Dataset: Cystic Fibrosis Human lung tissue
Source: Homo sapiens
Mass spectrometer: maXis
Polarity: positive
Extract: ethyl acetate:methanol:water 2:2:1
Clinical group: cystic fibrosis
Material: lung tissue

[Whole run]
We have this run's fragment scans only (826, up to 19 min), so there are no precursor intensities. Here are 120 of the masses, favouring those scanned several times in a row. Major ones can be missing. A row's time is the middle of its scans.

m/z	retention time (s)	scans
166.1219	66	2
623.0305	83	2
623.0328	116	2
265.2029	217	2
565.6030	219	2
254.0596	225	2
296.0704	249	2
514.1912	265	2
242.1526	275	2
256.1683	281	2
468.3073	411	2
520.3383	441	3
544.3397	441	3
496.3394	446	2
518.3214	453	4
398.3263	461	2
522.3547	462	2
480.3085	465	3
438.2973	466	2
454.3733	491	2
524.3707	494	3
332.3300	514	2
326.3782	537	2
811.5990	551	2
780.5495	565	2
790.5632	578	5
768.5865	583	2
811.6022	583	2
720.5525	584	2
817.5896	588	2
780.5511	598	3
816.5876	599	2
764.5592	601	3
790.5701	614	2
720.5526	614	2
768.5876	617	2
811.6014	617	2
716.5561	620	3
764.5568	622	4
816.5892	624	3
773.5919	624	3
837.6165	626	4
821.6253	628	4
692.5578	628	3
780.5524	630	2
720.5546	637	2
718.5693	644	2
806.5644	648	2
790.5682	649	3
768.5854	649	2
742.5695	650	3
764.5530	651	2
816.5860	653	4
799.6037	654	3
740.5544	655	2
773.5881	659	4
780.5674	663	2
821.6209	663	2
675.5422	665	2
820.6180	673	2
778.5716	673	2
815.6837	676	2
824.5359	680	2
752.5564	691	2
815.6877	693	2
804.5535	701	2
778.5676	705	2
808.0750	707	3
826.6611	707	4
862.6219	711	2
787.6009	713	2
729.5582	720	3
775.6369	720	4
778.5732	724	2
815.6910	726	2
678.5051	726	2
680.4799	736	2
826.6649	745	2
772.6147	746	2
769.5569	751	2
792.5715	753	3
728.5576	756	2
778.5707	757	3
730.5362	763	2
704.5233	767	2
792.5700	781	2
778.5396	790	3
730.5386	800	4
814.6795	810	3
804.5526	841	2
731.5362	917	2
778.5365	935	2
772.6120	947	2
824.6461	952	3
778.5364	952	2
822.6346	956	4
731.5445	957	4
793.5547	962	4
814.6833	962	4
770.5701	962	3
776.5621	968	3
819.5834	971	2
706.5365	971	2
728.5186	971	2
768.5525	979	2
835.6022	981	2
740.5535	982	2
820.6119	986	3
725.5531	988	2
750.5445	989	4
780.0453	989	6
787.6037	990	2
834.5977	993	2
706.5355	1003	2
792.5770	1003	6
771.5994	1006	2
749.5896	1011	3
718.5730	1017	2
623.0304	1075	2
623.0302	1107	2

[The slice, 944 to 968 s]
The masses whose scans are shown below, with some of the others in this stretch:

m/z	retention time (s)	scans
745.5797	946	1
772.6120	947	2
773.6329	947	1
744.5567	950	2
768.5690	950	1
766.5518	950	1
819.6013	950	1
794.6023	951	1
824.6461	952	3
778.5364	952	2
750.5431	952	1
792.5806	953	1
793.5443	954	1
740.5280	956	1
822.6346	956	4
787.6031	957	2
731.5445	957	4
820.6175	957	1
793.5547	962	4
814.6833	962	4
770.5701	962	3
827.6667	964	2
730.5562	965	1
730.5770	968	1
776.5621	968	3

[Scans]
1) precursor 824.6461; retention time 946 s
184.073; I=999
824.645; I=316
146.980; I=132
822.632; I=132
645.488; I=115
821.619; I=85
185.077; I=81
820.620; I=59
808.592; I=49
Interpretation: Ion C48H91NO7P+, likely [M+H]+ of C48H90NO7P; structure open. (p = 0.82)

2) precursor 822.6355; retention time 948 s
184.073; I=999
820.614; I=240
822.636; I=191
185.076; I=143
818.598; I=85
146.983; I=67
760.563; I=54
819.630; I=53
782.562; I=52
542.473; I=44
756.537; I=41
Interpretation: A weak lead: PC O-40:5, C48H88NO7P, [M+H]+. This scan alone may not settle the call. (p = 0.67).
Peak formulas, by exact mass: 822.636 C48H89NO7P+ precursor; 760.563 C45H79NO6P+

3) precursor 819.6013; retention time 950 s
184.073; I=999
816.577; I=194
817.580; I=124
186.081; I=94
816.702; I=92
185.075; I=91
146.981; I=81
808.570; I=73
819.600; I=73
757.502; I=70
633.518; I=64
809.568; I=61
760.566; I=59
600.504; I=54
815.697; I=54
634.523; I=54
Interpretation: Probably SM 42:7;O3, C47H83N2O7P, as [M+H]+. This scan alone may not settle the call. (p = 0.71).
Peak formulas, by exact mass: 819.600 C47H84N2O7P+ precursor; 760.566 C45H79NO6P+

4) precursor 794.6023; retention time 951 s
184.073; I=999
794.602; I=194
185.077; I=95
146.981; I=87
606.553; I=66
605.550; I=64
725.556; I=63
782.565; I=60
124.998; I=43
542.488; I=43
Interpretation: Best ion formula, uncertain: C44H86NNaO7P+. This ion alone may not settle the call. (p = 0.84).
Peak formulas, by exact mass: 794.602 C44H86NNaO7P+ precursor; 542.488 C34H65NNaO2+

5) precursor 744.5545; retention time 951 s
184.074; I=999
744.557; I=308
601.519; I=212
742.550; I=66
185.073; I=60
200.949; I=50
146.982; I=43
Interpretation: Ion C41H79NO8P+, likely [M+H]+ of C41H78NO8P; structure open. (p = 0.96). Class: Glycerophospholipids.
Peak formulas, by exact mass: 601.519 C39H69O4+

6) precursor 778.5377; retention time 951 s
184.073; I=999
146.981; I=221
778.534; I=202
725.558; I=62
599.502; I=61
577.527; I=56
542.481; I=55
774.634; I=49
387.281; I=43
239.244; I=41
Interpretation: [M+H]+ of PC 36:6, C44H76NO8P. (p = 0.94).
Peak formulas, by exact mass: 778.534 C44H77NO8P+ precursor; 599.502 C39H67O4+

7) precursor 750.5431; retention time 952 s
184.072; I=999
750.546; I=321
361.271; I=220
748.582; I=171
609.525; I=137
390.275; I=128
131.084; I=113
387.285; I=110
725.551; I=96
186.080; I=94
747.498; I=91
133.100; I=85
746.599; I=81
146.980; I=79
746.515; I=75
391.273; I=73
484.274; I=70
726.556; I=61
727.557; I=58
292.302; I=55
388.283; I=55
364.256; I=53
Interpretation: Ion formula C43H77NO7P+; adduct and structure open. (p = 0.90). Class: Glycerophospholipids.
Peak formulas, by exact mass: 750.546 C43H77NO7P+ precursor; 609.525 C41H69O3+; 390.275 C20H41NO4P+; 388.283 C24H38NO3+; 361.271 C23H37O3+

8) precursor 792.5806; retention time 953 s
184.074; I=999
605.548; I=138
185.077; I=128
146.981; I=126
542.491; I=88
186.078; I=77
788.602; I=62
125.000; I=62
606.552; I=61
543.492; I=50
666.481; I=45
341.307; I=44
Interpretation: Ion C42H83NO10P+, likely [M+H]+ of C42H82NO10P; structure open. (p = 0.77). Class: Glycerophospholipids.
Peak formulas, by exact mass: 605.548 C39H73O4+; 543.492 C33H68O3P+

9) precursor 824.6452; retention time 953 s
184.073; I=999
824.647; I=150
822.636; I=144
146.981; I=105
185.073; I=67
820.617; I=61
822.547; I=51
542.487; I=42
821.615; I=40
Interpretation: Best ion formula, uncertain: C48H89NO7P+. The selected precursor is its M+2 isotope peak. (p = 0.51)

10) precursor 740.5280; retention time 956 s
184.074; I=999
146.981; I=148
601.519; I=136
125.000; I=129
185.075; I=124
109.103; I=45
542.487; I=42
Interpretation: Best ion formula, uncertain: C41H75NO8P+. (p = 0.72). Class: Glycerophospholipids.
Peak formulas, by exact mass: 601.519 C39H69O4+

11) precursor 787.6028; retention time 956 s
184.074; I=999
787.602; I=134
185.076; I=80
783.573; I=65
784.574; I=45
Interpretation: Ion formula C44H85NO8P+; adduct and structure open. (p = 0.97) Class: Glycerophospholipids. The selected precursor is its M+1 isotope peak.

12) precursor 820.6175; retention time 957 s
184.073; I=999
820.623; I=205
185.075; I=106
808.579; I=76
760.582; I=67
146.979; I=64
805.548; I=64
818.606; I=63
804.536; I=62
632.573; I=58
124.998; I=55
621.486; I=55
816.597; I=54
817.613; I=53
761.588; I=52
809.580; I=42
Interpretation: Ion C48H87NO7P+, likely [M+H]+ of C48H86NO7P; structure open. (p = 1.00). Class: Glycerophospholipids.
Peak formulas, by exact mass: 820.623 C48H87NO7P+ precursor; 621.486 C34H70O7P+

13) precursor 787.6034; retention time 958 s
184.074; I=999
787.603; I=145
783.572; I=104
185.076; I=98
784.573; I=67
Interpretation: Ion formula C44H85NO8P+; adduct and structure open. (p = 0.97) Class: Glycerophospholipids. The selected precursor is its M+1 isotope peak.

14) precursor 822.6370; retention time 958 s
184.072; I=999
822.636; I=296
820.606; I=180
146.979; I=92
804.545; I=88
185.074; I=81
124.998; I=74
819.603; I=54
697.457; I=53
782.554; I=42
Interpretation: A weak lead: PC O-40:5, C48H88NO7P, [M+H]+. This scan alone may not settle the call. (p = 0.66)

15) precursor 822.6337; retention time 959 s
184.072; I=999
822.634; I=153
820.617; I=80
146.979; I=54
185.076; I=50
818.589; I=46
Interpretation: A weak lead: PC O-40:5, C48H88NO7P, [M+H]+. This scan alone may not settle the call. (p = 0.60)

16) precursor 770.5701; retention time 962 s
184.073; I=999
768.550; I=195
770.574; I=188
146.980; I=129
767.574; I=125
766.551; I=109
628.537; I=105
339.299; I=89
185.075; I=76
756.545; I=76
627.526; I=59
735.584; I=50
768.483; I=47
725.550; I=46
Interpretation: Ion C43H81NO8P+, likely [M+H]+ of C43H80NO8P; structure open. (p = 0.85). Class: Glycerophospholipids.
Peak formulas, by exact mass: 770.574 C43H81NO8P+ precursor; 725.550 C42H78O7P+; 628.537 C41H72O4+•

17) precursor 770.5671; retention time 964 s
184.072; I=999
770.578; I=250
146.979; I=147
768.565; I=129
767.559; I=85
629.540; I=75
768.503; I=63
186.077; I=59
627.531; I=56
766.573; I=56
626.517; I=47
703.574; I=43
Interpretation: Ion C43H81NO8P+, likely [M+H]+ of C43H80NO8P; structure open. (p = 0.84). Class: Glycerophospholipids.
Peak formulas, by exact mass: 627.531 C41H71O4+

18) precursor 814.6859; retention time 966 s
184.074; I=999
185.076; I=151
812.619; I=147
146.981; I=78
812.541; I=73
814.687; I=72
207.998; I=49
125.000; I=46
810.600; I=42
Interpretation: Best ion formula, uncertain: C47H94N2O6P+. The selected precursor is its M+1 isotope peak. (p = 0.51)

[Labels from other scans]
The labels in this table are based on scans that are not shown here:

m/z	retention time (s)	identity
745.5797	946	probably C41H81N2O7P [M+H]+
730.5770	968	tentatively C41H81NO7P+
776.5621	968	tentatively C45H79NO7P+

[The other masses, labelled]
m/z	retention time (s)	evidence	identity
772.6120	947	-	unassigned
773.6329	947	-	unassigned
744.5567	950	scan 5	probably C41H78NO8P [M+H]+
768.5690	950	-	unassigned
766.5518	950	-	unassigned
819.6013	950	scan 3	likely SM 42:7;O3, C47H83N2O7P [M+H]+
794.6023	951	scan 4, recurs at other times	tentatively C44H86NNaO7P+ (perhaps background, or a peak's tail)
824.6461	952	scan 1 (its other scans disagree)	probably C48H90NO7P [M+H]+
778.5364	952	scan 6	PC 36:6, C44H76NO8P [M+H]+
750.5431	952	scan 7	C43H77NO7P+
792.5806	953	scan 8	probably C42H82NO10P [M+H]+
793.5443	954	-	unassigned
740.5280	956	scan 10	tentatively C41H75NO8P+
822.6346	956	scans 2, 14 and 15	tentatively PC O-40:5, C48H88NO7P [M+H]+
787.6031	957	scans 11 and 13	perhaps an isotope peak of C44H85NO8P+
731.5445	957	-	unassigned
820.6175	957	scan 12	probably C48H86NO7P [M+H]+
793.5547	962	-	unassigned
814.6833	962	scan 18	perhaps an isotope peak of C47H94N2O6P+
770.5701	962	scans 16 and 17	probably C43H80NO8P [M+H]+
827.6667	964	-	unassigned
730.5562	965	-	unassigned